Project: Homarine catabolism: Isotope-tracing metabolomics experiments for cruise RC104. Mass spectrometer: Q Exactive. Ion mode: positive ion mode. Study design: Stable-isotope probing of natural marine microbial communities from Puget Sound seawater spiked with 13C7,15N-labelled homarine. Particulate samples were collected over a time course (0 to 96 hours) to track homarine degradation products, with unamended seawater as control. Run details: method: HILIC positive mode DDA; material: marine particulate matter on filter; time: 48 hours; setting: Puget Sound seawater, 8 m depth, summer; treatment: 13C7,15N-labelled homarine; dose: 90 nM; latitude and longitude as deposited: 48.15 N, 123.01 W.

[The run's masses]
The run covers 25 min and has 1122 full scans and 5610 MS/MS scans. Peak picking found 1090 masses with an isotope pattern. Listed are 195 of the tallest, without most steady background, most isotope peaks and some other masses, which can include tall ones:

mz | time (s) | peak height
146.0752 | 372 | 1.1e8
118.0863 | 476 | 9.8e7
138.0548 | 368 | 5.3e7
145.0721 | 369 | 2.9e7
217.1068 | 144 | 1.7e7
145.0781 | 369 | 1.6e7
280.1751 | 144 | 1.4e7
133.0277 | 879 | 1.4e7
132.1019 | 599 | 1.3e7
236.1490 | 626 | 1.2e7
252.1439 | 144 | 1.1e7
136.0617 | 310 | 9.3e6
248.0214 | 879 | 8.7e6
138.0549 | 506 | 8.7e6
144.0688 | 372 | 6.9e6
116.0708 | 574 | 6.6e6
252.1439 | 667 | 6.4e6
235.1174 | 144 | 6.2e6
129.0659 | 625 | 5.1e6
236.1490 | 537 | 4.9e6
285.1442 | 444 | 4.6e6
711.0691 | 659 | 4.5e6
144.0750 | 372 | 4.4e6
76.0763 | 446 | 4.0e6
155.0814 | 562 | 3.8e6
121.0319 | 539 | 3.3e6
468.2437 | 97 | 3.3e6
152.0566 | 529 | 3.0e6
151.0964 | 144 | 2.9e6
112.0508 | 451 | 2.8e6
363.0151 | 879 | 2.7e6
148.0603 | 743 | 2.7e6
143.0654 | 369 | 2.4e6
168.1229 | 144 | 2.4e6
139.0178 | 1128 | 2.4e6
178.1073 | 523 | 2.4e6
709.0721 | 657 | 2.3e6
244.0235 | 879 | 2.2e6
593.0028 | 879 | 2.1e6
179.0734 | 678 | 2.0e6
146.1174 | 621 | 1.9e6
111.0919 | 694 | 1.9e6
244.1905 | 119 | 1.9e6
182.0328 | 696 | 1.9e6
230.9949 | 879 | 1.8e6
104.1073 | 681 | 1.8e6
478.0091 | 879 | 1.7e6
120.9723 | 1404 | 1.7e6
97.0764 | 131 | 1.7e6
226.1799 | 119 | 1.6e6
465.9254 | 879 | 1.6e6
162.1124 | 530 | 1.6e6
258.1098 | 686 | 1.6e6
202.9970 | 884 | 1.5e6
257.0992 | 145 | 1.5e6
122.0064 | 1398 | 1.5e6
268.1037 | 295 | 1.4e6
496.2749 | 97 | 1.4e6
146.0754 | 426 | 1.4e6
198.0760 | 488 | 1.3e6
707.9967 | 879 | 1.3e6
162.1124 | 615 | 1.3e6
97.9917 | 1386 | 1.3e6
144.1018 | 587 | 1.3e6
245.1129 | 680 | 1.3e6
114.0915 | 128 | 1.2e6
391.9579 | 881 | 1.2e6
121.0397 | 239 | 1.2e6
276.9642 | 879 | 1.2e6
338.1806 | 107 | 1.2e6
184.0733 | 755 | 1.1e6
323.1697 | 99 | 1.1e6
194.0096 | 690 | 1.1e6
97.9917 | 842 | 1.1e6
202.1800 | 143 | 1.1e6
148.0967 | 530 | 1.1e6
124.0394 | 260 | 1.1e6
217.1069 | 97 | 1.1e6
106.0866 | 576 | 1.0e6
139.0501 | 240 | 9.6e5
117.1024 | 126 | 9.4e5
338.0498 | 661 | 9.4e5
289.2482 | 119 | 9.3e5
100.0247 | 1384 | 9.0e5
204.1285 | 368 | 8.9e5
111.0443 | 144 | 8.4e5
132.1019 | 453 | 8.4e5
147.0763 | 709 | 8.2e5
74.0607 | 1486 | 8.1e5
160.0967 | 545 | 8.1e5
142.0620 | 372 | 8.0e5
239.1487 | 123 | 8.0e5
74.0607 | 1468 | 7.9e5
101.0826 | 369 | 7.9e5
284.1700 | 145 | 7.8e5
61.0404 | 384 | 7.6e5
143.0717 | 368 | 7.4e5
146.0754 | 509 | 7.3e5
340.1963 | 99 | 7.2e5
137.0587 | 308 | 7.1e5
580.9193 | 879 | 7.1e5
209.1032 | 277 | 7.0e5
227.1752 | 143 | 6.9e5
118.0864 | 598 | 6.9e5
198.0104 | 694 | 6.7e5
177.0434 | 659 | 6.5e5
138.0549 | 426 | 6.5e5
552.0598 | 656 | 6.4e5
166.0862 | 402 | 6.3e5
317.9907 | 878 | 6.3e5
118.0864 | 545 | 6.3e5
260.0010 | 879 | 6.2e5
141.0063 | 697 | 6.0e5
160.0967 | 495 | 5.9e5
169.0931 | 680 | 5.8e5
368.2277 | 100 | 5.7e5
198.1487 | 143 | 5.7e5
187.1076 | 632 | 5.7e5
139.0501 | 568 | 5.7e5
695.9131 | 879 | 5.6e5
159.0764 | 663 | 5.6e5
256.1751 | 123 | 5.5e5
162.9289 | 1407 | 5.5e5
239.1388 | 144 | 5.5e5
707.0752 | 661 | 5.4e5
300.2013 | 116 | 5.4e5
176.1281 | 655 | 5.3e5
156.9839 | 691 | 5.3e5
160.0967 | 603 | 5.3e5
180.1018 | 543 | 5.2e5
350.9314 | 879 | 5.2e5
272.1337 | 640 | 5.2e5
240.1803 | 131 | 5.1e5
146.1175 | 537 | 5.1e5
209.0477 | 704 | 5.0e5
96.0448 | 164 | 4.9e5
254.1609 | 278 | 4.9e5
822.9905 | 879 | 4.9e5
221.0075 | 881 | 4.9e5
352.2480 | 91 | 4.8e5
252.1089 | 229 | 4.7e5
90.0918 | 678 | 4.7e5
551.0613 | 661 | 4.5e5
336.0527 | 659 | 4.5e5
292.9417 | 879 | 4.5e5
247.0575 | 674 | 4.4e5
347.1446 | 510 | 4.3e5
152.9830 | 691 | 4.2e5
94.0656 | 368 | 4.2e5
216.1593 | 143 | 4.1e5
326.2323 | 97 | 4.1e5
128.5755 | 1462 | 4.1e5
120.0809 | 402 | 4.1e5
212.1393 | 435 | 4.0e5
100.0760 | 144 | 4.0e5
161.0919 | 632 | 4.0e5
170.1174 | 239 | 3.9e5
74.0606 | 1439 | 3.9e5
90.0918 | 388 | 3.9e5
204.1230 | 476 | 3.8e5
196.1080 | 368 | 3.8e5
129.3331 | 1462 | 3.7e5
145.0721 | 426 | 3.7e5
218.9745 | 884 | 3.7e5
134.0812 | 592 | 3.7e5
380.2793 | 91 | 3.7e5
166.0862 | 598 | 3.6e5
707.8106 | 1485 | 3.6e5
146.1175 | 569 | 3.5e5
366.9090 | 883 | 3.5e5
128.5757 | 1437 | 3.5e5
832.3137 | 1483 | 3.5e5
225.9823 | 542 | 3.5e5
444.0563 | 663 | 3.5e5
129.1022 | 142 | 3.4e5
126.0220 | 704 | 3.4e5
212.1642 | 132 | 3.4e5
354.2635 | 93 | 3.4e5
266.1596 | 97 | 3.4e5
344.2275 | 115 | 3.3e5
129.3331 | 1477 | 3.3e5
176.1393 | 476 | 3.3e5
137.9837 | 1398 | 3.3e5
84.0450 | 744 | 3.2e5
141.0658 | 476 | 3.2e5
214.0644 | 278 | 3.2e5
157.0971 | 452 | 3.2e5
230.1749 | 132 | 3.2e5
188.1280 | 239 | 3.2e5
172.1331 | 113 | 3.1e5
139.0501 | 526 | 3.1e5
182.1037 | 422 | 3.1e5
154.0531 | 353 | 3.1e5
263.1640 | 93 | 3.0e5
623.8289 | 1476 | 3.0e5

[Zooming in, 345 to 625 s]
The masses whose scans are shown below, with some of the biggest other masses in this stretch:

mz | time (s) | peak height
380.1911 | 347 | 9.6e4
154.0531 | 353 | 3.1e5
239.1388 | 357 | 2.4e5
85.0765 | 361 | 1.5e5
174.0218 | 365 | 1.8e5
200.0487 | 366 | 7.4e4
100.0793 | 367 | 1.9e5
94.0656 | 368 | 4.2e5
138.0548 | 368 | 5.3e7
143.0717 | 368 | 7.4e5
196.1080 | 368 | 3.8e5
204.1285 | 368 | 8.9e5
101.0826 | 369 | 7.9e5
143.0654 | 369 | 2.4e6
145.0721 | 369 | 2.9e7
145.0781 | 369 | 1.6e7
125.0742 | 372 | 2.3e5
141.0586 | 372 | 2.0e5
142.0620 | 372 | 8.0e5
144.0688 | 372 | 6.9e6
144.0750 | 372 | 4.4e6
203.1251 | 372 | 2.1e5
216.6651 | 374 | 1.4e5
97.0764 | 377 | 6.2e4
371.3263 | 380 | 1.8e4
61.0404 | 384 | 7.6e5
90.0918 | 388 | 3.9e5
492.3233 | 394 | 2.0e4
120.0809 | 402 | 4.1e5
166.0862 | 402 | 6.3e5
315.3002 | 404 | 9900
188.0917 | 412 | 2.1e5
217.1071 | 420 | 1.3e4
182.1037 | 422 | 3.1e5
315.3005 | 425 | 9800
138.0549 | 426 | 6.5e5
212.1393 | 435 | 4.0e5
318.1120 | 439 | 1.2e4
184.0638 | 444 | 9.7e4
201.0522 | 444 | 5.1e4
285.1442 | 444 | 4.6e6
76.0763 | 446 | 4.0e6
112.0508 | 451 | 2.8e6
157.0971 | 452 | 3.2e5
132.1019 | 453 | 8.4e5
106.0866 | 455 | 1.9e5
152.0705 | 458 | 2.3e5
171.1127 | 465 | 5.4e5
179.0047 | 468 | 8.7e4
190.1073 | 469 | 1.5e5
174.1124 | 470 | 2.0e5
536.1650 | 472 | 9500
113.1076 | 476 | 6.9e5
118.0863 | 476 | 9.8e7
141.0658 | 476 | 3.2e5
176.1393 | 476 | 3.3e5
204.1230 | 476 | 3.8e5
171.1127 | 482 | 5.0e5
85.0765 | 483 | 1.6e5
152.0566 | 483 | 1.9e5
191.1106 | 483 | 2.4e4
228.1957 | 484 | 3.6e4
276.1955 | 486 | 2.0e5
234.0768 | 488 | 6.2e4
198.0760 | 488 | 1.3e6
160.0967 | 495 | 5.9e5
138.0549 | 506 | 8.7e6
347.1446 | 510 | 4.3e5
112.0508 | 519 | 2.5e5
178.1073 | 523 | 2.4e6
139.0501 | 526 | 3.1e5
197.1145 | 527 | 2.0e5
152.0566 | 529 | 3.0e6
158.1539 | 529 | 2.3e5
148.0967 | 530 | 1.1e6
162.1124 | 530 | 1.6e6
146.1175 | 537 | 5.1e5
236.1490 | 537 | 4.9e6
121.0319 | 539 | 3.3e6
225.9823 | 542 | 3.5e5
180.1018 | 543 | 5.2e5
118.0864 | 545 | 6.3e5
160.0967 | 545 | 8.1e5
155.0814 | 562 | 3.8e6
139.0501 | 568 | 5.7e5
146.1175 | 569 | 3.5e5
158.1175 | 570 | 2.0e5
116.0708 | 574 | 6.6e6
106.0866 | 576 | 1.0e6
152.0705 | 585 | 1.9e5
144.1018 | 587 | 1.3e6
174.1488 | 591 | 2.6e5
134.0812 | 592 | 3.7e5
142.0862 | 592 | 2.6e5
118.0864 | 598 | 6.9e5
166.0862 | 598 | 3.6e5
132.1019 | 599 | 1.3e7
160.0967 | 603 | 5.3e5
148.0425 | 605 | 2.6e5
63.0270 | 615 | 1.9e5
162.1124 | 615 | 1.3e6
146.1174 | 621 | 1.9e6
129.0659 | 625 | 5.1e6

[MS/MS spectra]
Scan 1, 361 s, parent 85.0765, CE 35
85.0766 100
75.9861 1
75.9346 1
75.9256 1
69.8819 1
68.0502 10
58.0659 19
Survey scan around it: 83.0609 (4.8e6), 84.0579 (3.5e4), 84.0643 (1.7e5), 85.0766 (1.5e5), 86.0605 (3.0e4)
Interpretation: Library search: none. Formula: undetermined. Neutral losses: NH3 to 68.0502, HCN to 58.0659.

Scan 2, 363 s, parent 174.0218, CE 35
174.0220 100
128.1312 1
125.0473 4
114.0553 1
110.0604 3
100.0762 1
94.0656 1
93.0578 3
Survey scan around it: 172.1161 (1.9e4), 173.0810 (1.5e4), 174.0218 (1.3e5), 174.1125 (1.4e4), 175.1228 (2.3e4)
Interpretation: Ion C6H8NO3S+, likely [M+H]+ of C6H7NO3S; structure open.
Structure candidates, most likely first: 6-methylpyridine-3-sulfonic acid, Cc1ccc(S(=O)(=O)O)cn1 as [M+H]+: 0.10; Metanilic acid, Nc1cccc(S(=O)(=O)O)c1 as [M+H]+: 0.08; Sulfanilic acid, Nc1ccc(S(=O)(=O)O)cc1 as [M+H]+: 0.06; 1-methylpyridin-1-ium-4-sulfonic acid, C[n+]1ccc(S(=O)(=O)O)cc1 as [M]+: 0.04; none of these: 0.72
Assigned peaks: 174.0220 C6H8NO3S+ (precursor); 125.0473 C6H7NO2+•; 114.0553 C5H8NO2+ (loss of COS); 110.0604 C6H8NO+ (loss of O2S); 94.0656 C6H8N+ (loss of SO3); 93.0578 C6H7N+•

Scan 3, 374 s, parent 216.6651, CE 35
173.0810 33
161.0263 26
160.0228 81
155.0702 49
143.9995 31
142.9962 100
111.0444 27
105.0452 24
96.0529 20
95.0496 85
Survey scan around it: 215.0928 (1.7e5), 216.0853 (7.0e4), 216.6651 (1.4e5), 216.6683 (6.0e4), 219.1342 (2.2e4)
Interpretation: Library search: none. Formula: undetermined.

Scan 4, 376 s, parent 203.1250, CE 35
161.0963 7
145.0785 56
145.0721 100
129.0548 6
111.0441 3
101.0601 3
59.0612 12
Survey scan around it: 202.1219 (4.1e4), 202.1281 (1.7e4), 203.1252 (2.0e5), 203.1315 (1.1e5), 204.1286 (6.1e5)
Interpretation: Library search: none. Formula: undetermined. Small ions: 129.0548 C6H9O3+.

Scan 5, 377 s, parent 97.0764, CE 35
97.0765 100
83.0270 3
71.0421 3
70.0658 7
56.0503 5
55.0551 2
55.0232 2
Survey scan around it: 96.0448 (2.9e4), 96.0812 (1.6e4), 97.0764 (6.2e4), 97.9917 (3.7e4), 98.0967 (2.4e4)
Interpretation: Composition C5H9N2+; not identified further.
Assigned peaks: 97.0765 C5H9N2+ (precursor); 70.0658 C4H8N+ (loss of HCN); 56.0503 C3H6N+ (loss of C2H3N); 55.0551 C4H7+ (loss of CH2N2)

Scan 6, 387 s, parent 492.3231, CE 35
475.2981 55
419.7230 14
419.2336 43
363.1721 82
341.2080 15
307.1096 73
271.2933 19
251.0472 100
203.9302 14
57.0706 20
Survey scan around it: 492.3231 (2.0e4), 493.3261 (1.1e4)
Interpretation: Ion C28H47NO4P+, likely [M+NH4]+ of C28H43O4P; structure open.
Structure candidates for C28H43O4P [M+NH4]+, most likely first: bis(2,4-ditert-butylphenyl) hydrogen phosphate, CC(C)(C)c1ccc(OP(=O)(O)Oc2ccc(C(C)(C)C)cc2C(C)(C)C)c(C(C)(C)C)c1: 0.53; bis(2,6-ditert-butylphenyl) hydrogen phosphate, CC(C)(C)c1cccc(C(C)(C)C)c1OP(=O)(O)Oc1c(C(C)(C)C)cccc1C(C)(C)C: 0.04; bis(3,5-ditert-butylphenyl) hydrogen phosphate, CC(C)(C)c1cc(OP(=O)(O)Oc2cc(C(C)(C)C)cc(C(C)(C)C)c2)cc(C(C)(C)C)c1: 0.03; none of these: 0.40
Assigned peaks: 475.2981 C28H44O4P+ (loss of NH3); 363.1721 C20H28O4P+ (loss of C8H19N); 307.1096 C16H20O4P+ (loss of C12H27N); 251.0472 C12H12O4P+; 57.0706 C4H9+

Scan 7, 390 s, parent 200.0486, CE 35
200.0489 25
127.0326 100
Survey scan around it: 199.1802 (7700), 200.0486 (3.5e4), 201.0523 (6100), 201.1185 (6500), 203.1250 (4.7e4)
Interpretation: Best ion formula, uncertain: C7H10N3O2S+.
Assigned peaks: 200.0489 C7H10N3O2S+ (precursor); 127.0326 C5H7N2S+ (loss of C2H3NO2)

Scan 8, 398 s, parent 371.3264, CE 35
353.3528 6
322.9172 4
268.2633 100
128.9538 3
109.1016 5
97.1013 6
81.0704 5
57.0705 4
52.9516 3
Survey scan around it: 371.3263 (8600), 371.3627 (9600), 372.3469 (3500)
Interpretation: Composition C21H43N2O3+; not identified further.
Assigned peaks: 268.2633 C17H34NO+ (loss of C4H9NO2); 109.1016 C8H13+; 97.1013 C7H13+; 81.0704 C6H9+; 57.0705 C4H9+

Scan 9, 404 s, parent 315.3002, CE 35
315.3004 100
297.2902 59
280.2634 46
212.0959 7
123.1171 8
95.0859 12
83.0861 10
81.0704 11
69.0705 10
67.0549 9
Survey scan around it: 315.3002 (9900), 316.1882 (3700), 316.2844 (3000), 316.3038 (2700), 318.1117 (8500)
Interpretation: Composition C18H39N2O2+; not identified further.
Assigned peaks: 315.3004 C18H39N2O2+ (precursor); 297.2902 C18H37N2O+ (loss of H2O); 280.2634 C18H34NO+ (loss of H2O + NH3); 123.1171 C9H15+; 95.0859 C7H11+; 83.0861 C6H11+; 81.0704 C6H9+; 69.0705 C5H9+; 67.0549 C5H7+

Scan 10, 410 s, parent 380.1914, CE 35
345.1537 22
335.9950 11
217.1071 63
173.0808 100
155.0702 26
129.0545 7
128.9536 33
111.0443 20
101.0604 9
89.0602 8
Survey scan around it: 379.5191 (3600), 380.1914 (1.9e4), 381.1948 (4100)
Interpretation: Tentatively O=C(O)CCCCC(=O)OCCOCCOC(=O)CCCCC(=O)O or a related isomer (C16H26O9, [M+NH4]+).
Structure candidates for C16H26O9 [M+NH4]+, most likely first: O=C(O)CCCCC(=O)OCCOCCOC(=O)CCCCC(=O)O: 0.45; none of these: 0.55
Assigned peaks: 217.1071 C10H17O5+ (loss of C6H13NO4); 173.0808 C8H13O4+; 155.0702 C8H11O3+; 129.0545 C6H9O3+; 111.0443 C6H7O2+; 101.0604 C5H9O2+; 89.0602 C4H9O2+

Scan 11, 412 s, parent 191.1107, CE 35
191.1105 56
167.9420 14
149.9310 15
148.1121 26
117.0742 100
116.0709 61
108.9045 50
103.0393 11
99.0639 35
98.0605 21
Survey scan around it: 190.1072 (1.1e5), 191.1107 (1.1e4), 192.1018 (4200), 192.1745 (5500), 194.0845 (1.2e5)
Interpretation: Composition C8H16NO4+; not identified further. The selected precursor is its M+1 isotope peak.

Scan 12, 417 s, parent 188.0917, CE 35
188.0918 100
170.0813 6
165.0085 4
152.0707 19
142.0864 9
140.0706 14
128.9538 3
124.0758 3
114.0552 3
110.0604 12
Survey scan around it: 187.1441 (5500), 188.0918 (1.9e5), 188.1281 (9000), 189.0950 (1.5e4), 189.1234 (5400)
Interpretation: Ion C8H14NO4+, likely [M+H]+ of C8H13NO4; structure open.
Structure candidates for C8H13NO4 [M+H]+, most likely first: COC1=C(N)CC(O)(CO)CC1=O: 0.48; none of these: 0.52
Assigned peaks: 188.0918 C8H14NO4+ (precursor); 170.0813 C8H12NO3+ (loss of H2O); 152.0707 C8H10NO2+ (loss of 2 H2O); 142.0864 C7H12NO2+ (loss of CH2O2); 140.0706 C7H10NO2+ (loss of CH4O2); 124.0758 C7H10NO+ (loss of CH2O2 + H2O); 114.0552 C5H8NO2+ (loss of C3H6O2); 110.0604 C6H8NO+ (loss of C2H6O3)

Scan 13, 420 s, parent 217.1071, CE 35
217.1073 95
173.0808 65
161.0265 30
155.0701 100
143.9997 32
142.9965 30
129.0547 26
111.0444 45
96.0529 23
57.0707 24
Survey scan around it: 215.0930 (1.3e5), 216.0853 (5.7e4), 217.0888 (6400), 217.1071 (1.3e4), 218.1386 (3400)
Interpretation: Best ion formula, uncertain: C10H17O5+.
Structure candidates, most likely first: Lactone G (AA-DEG), O=C1CCCCC(=O)OCCOCCO1 as [M+H]+: 0.24; bis(2-hydroxyethyl) hexanedioate, O=C(CCCCC(=O)OCCO)OCCO as [M+H-H2O]+: 0.24; 6-[2-(2-hydroxyethoxy)ethoxy]-6-oxohexanoic acid, O=C(O)CCCCC(=O)OCCOCCO as [M+H-H2O]+: 0.05; none of these: 0.47
Assigned peaks: 217.1073 C10H17O5+ (precursor); 173.0808 C8H13O4+ (loss of C2H4O); 155.0701 C8H11O3+ (loss of C2H6O2); 129.0547 C6H9O3+ (loss of C4H8O2); 111.0444 C6H7O2+ (loss of C4H10O3); 57.0707 C4H9+ (loss of C6H8O5)

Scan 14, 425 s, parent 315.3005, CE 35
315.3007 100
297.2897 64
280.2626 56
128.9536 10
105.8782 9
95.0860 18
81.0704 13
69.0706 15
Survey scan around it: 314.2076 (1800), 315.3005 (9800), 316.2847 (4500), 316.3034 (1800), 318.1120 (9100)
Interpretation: Composition C18H39N2O2+; not identified further.

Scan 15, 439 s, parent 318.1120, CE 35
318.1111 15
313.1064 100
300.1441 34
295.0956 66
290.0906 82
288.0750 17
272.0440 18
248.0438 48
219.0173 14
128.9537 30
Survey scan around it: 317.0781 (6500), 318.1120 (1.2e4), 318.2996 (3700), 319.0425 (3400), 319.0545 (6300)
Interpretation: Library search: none. Formula: undetermined.

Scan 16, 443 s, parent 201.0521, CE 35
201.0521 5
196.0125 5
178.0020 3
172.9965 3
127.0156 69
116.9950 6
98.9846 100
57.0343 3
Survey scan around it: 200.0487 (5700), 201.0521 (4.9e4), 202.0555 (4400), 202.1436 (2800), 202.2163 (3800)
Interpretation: Ion C5H14O6P+, likely [M+H]+ of C5H13O6P; structure open.
Structure candidates for C5H13O6P [M+H]+, most likely first: 2,3-dihydroxypropyl ethyl hydrogen phosphate, CCOP(=O)(O)OCC(O)CO: 0.39; 1,3-dihydroxypropan-2-yl ethyl hydrogen phosphate, CCOP(=O)(O)OC(CO)CO: 0.19; none of these: 0.42
Assigned peaks: 201.0521 C5H14O6P+ (precursor); 127.0156 C2H8O4P+ (loss of C3H6O2); 116.9950 H6O5P+ (loss of C5H8O); 98.9846 H4O4P+ (loss of C5H10O2)

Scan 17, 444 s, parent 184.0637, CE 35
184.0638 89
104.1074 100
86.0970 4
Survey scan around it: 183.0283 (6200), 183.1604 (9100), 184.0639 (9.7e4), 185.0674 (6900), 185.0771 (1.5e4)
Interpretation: Composition C5H14NO4S+; not identified further.
Assigned peaks: 184.0638 C5H14NO4S+ (precursor); 104.1074 C5H14NO+ (loss of SO3); 86.0970 C5H12N+ (loss of H2O4S)

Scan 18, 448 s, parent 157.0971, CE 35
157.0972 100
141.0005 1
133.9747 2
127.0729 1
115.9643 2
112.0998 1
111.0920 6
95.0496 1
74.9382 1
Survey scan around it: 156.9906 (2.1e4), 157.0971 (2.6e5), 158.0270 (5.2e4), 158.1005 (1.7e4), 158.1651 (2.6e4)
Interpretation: Ion C7H13N2O2+, likely [M+H]+ of C7H12N2O2; structure open.
Structure candidates for C7H12N2O2 [M+H]+, most likely first: 4-Homoectoine, CC1=NCCCC(C(=O)O)N1: 0.06; 2-ethyl-1,4,5,6-tetrahydropyrimidine-6-carboxylic acid, CCC1=NCCC(C(=O)O)N1: 0.05; 2-(3,4-dihydro-2H-pyrrol-5-ylamino)propanoic acid, CC(NC1=NCCC1)C(=O)O: 0.04; none of these: 0.85
Assigned peaks: 157.0972 C7H13N2O2+ (precursor); 111.0920 C6H11N2+ (loss of CH2O2); 95.0496 C6H7O+ (loss of CH6N2O)

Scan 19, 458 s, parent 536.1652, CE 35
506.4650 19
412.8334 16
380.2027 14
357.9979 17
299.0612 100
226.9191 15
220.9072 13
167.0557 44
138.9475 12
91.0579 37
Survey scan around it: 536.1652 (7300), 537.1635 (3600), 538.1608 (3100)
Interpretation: Likely siloxane background ion.

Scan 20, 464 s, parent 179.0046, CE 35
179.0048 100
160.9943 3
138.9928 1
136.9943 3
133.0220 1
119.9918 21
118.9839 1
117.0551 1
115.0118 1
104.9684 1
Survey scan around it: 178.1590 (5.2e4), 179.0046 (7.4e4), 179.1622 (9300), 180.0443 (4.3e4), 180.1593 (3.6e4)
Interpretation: [M+H]+ of Arsenobetaine (C5H11AsO2); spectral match. C[As+](C)(C)CC(=O)[O-]

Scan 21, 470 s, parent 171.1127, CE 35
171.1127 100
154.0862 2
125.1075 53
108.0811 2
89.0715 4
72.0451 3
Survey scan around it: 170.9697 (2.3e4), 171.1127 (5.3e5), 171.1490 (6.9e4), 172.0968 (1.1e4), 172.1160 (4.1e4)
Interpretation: Ion C8H15N2O2+, likely [M+H]+ of C8H14N2O2; structure open. Class: Carboxylic acids and derivatives.
Assigned peaks: 171.1127 C8H15N2O2+ (precursor); 154.0862 C8H12NO2+ (loss of NH3); 125.1075 C7H13N2+ (loss of CH2O2); 89.0715 C3H9N2O+ (loss of C5H6O); 72.0451 C3H6NO+ (loss of C5H9NO)

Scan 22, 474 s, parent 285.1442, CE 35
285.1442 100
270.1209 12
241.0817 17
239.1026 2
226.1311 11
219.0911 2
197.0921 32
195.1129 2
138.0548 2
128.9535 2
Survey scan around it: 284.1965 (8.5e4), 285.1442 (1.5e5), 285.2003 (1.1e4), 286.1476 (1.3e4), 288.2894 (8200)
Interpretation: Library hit: Palythene; C13H20N2O5; [M+H]+; CC=CNC1=C(OC)C(=NCC(=O)O)CC(O)(CO)C1. The isomer CCC=NC1=C(OC)C(=NCC(=O)O)CC(O)(CO)C1 fits about as well.
Assigned peaks: 285.1442 C13H21N2O5+ (precursor); 270.1209 C12H18N2O5+•; 241.0817 C10H13N2O5+ (loss of C3H8); 239.1026 C11H15N2O4+ (loss of C2H6O); 226.1311 C11H18N2O3+•; 197.0921 C9H13N2O3+ (loss of C4H8O2); 195.1129 C10H15N2O2+ (loss of C3H6O3); 138.0548 C7H8NO2+ (loss of C6H13NO3)

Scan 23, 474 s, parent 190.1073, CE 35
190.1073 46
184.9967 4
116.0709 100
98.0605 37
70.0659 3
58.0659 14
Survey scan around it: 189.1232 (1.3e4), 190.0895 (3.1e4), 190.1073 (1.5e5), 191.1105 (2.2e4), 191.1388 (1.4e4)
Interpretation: Composition C8H16NO4+; not identified further.
Assigned peaks: 190.1073 C8H16NO4+ (precursor); 116.0709 C5H10NO2+ (loss of C3H6O2); 98.0605 C5H8NO+ (loss of C3H8O3); 58.0659 C3H8N+ (loss of C5H8O4)

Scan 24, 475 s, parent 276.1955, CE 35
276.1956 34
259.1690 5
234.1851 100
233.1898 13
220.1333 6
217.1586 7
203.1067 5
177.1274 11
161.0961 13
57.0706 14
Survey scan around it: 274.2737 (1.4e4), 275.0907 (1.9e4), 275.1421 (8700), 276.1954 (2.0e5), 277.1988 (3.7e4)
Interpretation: Composition C17H26NO2+; not identified further.
Structure candidates for C17H25NO2 [M+H]+, most likely first: CC(C)(C)c1cc(C2CC(=O)N2)cc(C(C)(C)C)c1O (in silico): 0.10; 3-(3,5-ditert-butyl-2-hydroxyphenyl)prop-2-enamide, CC(C)(C)c1cc(C=CC(N)=O)c(O)c(C(C)(C)C)c1: 0.03; none of these: 0.87
Assigned peaks: 276.1956 C17H26NO2+ (precursor); 259.1690 C17H23O2+ (loss of NH3); 234.1851 C15H24NO+ (loss of C2H2O); 233.1898 C16H25O+ (loss of HNCO); 220.1333 C13H18NO2+ (loss of C4H8); 217.1586 C15H21O+ (loss of C2H5NO); 203.1067 C13H15O2+ (loss of C4H11N); 177.1274 C12H17O+ (loss of C5H9NO); 161.0961 C11H13O+ (loss of C6H13NO); 57.0706 C4H9+

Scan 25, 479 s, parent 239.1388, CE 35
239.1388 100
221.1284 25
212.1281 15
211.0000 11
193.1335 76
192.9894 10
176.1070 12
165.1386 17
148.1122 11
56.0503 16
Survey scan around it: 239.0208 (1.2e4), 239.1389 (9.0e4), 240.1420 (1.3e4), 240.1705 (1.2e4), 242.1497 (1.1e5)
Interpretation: Composition C12H19N2O3+; not identified further.
Assigned peaks: 239.1388 C12H19N2O3+ (precursor); 221.1284 C12H17N2O2+ (loss of H2O); 212.1281 C11H18NO3+ (loss of HCN); 193.1335 C11H17N2O+ (loss of CH2O2); 176.1070 C11H14NO+ (loss of CH5NO2); 165.1386 C10H17N2+ (loss of C2H2O3); 148.1122 C10H14N+ (loss of C2H5NO3); 56.0503 C3H6N+ (loss of C9H13NO3)

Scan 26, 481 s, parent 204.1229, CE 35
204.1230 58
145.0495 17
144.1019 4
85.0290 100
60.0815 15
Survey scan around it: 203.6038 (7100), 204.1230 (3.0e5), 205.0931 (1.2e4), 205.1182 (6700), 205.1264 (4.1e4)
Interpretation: Composition C9H18NO4+; not identified further.
Assigned peaks: 204.1230 C9H18NO4+ (precursor); 145.0495 C6H9O4+ (loss of C3H9N); 85.0290 C4H5O2+ (loss of C5H13NO2); 60.0815 C3H10N+ (loss of C6H8O4)

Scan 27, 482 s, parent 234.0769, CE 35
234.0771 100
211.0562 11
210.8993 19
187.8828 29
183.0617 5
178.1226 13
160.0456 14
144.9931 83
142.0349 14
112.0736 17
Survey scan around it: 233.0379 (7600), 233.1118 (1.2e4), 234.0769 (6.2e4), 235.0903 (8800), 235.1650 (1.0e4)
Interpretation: Composition C7H17NNaO4S+; not identified further. Another ion of the same compound would help confirm this.
Assigned peaks: 234.0771 C7H17NNaO4S+ (precursor); 144.9931 C3H6NaO3S+ (loss of C4H11NO); 112.0736 C4H11NNaO+ (loss of C3H6O3S)

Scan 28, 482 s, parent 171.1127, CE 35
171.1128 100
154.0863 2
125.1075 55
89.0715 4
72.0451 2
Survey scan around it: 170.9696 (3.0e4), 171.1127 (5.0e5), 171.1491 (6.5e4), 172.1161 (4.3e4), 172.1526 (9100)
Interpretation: Ion C8H15N2O2+, likely [M+H]+ of C8H14N2O2; structure open.
Assigned peaks: 171.1128 C8H15N2O2+ (precursor); 125.1075 C7H13N2+ (loss of CH2O2); 89.0715 C3H9N2O+ (loss of C5H6O); 72.0451 C3H6NO+ (loss of C5H9NO)

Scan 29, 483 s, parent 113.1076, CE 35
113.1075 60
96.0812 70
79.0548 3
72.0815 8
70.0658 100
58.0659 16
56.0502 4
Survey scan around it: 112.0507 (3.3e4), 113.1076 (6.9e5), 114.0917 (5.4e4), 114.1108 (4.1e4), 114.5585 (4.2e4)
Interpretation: Ion C6H13N2+, likely [M+H]+ of C6H12N2; structure open.
Assigned peaks: 113.1075 C6H13N2+ (precursor); 96.0812 C6H10N+ (loss of NH3); 72.0815 C4H10N+ (loss of C2H3N); 70.0658 C4H8N+ (loss of C2H5N); 58.0659 C3H8N+ (loss of C3H5N)

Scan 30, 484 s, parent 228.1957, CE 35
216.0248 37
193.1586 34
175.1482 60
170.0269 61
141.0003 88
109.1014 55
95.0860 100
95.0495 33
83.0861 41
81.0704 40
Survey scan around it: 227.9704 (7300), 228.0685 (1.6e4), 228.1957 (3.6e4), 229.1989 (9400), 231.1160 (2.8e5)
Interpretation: Composition C13H26NO2+; not identified further.
Assigned peaks: 193.1586 C13H21O+ (loss of H2O + NH3); 175.1482 C13H19+ (loss of 2 H2O + NH3); 109.1014 C8H13+ (loss of C5H13NO2); 95.0860 C7H11+ (loss of C6H15NO2); 95.0495 C6H7O+; 83.0861 C6H11+ (loss of C7H15NO2); 81.0704 C6H9+ (loss of C7H17NO2)

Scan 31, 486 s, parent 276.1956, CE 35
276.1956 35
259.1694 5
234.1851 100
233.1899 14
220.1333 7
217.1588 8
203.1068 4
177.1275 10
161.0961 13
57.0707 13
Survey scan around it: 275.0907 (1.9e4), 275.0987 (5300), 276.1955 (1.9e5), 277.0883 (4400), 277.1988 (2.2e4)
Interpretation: Composition C17H26NO2+; not identified further.
Structure candidates for C17H25NO2 [M+H]+, most likely first: CC(C)(C)c1cc(C2CC(=O)N2)cc(C(C)(C)C)c1O (in silico): 0.10; 3-(3,5-ditert-butyl-2-hydroxyphenyl)prop-2-enamide, CC(C)(C)c1cc(C=CC(N)=O)c(O)c(C(C)(C)C)c1: 0.03; none of these: 0.87
Assigned peaks: 276.1956 C17H26NO2+ (precursor); 259.1694 C17H23O2+ (loss of NH3); 234.1851 C15H24NO+ (loss of C2H2O); 233.1899 C16H25O+ (loss of HNCO); 220.1333 C13H18NO2+ (loss of C4H8); 217.1588 C15H21O+ (loss of C2H5NO); 203.1068 C13H15O2+ (loss of C4H11N); 177.1275 C12H17O+ (loss of C5H9NO); 161.0961 C11H13O+ (loss of C6H13NO); 57.0707 C4H9+

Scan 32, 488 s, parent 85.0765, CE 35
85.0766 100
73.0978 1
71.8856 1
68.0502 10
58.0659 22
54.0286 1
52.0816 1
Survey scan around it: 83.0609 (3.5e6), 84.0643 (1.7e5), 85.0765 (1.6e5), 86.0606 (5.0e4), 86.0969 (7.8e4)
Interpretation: Ion C4H9N2+, likely [M+H]+ of C4H8N2; structure open.
Assigned peaks: 85.0766 C4H9N2+ (precursor); 68.0502 C4H6N+ (loss of NH3); 58.0659 C3H8N+ (loss of HCN)

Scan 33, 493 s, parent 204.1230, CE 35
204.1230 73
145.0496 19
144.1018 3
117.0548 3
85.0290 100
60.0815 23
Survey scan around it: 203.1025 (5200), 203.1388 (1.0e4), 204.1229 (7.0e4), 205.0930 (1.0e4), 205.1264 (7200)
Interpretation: Composition C9H18NO4+; not identified further.
Assigned peaks: 204.1230 C9H18NO4+ (precursor); 145.0496 C6H9O4+ (loss of C3H9N); 85.0290 C4H5O2+ (loss of C5H13NO2); 60.0815 C3H10N+ (loss of C6H8O4)

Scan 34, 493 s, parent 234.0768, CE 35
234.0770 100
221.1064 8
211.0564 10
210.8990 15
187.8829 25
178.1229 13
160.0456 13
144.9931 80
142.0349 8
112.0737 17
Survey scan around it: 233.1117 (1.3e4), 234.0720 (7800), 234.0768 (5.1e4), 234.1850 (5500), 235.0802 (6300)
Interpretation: Composition C7H17NNaO4S+; not identified further. Another ion of the same compound would help confirm this.
Assigned peaks: 234.0770 C7H17NNaO4S+ (precursor); 144.9931 C3H6NaO3S+ (loss of C4H11NO); 112.0737 C4H11NNaO+ (loss of C3H6O3S)

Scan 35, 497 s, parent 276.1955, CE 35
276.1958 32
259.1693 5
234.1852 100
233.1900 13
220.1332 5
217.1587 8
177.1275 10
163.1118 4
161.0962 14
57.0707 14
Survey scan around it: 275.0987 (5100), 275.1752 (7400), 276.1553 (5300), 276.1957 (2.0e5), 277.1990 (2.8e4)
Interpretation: Composition C17H26NO2+; not identified further.
Assigned peaks: 276.1958 C17H26NO2+ (precursor); 259.1693 C17H23O2+ (loss of NH3); 234.1852 C15H24NO+ (loss of C2H2O); 233.1900 C16H25O+ (loss of HNCO); 220.1332 C13H18NO2+ (loss of C4H8); 217.1587 C15H21O+ (loss of C2H5NO); 177.1275 C12H17O+ (loss of C5H9NO); 161.0962 C11H13O+ (loss of C6H13NO); 57.0707 C4H9+

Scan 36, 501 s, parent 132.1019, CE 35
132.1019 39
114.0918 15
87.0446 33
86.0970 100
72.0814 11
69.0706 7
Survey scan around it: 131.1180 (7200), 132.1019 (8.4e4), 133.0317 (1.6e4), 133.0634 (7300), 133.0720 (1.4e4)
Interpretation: Composition C6H14NO2+; not identified further.
Assigned peaks: 132.1019 C6H14NO2+ (precursor); 114.0918 C6H12NO+ (loss of H2O); 87.0446 C4H7O2+ (loss of C2H7N); 86.0970 C5H12N+ (loss of CH2O2); 72.0814 C4H10N+ (loss of C2H4O2); 69.0706 C5H9+ (loss of CH5NO2)

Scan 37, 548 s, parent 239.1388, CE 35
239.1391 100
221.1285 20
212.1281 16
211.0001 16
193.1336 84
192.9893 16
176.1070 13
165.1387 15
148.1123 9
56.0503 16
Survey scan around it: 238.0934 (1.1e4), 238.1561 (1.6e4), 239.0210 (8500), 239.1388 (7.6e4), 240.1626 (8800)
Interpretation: Best ion formula, uncertain: C12H19N2O3+.
Assigned peaks: 239.1391 C12H19N2O3+ (precursor); 221.1285 C12H17N2O2+ (loss of H2O); 212.1281 C11H18NO3+ (loss of HCN); 193.1336 C11H17N2O+ (loss of CH2O2); 176.1070 C11H14NO+ (loss of CH5NO2); 165.1387 C10H17N2+ (loss of C2H2O3); 148.1123 C10H14N+ (loss of C2H5NO3); 56.0503 C3H6N+ (loss of C9H13NO3)

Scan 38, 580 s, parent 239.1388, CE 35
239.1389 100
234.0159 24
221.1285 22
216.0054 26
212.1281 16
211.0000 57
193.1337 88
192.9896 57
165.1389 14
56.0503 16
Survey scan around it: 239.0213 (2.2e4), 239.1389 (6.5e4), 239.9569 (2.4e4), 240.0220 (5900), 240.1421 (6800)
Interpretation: Best ion formula, uncertain: C12H19N2O3+.
Assigned peaks: 239.1389 C12H19N2O3+ (precursor); 221.1285 C12H17N2O2+ (loss of H2O); 212.1281 C11H18NO3+ (loss of HCN); 193.1337 C11H17N2O+ (loss of CH2O2); 165.1389 C10H17N2+ (loss of C2H2O3); 56.0503 C3H6N+ (loss of C9H13NO3)

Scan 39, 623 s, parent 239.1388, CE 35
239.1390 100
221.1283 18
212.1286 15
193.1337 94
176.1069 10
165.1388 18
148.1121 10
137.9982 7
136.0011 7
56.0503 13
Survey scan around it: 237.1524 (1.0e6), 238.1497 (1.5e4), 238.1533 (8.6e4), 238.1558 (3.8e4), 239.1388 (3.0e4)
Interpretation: Composition C12H19N2O3+; not identified further.
Assigned peaks: 239.1390 C12H19N2O3+ (precursor); 221.1283 C12H17N2O2+ (loss of H2O); 212.1286 C11H18NO3+ (loss of HCN); 193.1337 C11H17N2O+ (loss of CH2O2); 176.1069 C11H14NO+ (loss of CH5NO2); 165.1388 C10H17N2+ (loss of C2H2O3); 148.1121 C10H14N+ (loss of C2H5NO3); 56.0503 C3H6N+ (loss of C9H13NO3)

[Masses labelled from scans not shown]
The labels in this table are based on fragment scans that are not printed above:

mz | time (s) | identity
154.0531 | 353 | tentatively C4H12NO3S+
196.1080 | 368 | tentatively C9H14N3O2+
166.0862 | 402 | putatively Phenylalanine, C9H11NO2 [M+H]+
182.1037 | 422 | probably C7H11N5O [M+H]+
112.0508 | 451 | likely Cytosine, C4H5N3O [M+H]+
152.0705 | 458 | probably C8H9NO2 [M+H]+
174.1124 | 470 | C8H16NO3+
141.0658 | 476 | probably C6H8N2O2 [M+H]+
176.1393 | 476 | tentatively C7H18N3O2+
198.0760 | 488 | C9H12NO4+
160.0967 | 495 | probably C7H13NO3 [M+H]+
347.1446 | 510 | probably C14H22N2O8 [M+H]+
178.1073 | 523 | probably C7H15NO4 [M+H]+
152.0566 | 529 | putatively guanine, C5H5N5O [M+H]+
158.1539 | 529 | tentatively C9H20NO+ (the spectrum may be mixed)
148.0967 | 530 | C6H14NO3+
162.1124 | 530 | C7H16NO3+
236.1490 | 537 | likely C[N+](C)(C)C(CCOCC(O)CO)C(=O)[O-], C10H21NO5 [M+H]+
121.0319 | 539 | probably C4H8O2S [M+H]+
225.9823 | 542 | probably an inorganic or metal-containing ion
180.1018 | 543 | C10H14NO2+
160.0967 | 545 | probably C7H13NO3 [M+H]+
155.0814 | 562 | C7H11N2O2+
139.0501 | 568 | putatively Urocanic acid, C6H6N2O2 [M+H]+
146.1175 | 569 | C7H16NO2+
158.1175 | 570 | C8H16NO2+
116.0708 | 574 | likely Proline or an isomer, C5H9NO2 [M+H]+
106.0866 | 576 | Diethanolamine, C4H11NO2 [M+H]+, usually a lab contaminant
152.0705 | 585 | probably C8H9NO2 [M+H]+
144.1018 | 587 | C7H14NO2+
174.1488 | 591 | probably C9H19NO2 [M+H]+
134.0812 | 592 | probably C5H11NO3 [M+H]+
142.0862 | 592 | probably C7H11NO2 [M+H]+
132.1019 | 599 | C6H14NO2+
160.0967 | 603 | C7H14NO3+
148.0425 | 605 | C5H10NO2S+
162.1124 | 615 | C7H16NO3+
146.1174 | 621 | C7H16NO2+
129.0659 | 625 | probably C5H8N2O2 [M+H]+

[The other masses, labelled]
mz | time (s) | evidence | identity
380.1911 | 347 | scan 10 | tentatively O=C(O)CCCCC(=O)OCCOCCOC(=O)CCCCC(=O)O or an isomer, C16H26O9 [M+NH4]+, usually a lab contaminant
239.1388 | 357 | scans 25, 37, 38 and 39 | C12H19N2O3+
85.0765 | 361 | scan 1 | no label
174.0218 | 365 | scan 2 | probably C6H7NO3S [M+H]+
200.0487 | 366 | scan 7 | tentatively C7H10N3O2S+
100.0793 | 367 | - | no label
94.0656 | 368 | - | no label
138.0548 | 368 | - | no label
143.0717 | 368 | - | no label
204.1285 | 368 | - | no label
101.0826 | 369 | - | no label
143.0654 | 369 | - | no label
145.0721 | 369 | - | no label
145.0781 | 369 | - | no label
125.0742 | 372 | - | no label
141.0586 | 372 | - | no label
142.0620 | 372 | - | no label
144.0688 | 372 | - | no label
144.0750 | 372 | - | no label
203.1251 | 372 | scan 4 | no label
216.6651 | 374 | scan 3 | no label
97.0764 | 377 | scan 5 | C5H9N2+
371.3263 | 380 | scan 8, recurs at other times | C21H43N2O3+ (perhaps background, or a peak's tail)
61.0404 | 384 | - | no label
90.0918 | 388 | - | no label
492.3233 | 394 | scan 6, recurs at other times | probably C28H43O4P [M+NH4]+ (perhaps background, or a peak's tail)
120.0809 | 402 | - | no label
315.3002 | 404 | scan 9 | C18H39N2O2+
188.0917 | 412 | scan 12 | probably C8H13NO4 [M+H]+
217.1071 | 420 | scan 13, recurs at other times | tentatively C10H17O5+ (perhaps background, or a peak's tail)
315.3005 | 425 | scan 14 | probably C18H39N2O2+
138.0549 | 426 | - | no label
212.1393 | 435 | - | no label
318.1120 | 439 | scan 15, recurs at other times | no label (perhaps background, or a peak's tail)
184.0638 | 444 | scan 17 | C5H14NO4S+
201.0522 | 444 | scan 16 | probably C5H13O6P [M+H]+
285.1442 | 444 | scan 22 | putatively Palythene or an isomer, C13H20N2O5 [M+H]+
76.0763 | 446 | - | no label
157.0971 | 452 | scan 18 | probably C7H12N2O2 [M+H]+
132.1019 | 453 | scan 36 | C6H14NO2+
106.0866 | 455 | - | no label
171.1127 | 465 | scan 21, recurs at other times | probably C8H14N2O2 [M+H]+ (perhaps background, or a peak's tail)
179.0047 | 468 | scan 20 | putatively Arsenobetaine, C5H11AsO2 [M+H]+
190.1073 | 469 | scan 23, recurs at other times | C8H16NO4+ (perhaps background, or a peak's tail)
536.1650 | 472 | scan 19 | probably a siloxane background ion
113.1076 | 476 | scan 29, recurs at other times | probably C6H12N2 [M+H]+ (perhaps background, or a peak's tail)
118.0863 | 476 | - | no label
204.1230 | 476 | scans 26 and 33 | C9H18NO4+
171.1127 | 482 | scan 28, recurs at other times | probably C8H14N2O2 [M+H]+ (perhaps background, or a peak's tail)
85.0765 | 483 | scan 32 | probably C4H8N2 [M+H]+
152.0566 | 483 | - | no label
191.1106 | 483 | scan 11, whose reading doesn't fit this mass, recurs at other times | no label (perhaps background, or a peak's tail)
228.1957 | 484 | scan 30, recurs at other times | C13H26NO2+ (perhaps background, or a peak's tail)
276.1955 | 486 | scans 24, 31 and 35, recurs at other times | C17H26NO2+ (perhaps background, or a peak's tail)
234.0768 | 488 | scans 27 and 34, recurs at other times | probably C7H17NNaO4S+ (perhaps background, or a peak's tail)
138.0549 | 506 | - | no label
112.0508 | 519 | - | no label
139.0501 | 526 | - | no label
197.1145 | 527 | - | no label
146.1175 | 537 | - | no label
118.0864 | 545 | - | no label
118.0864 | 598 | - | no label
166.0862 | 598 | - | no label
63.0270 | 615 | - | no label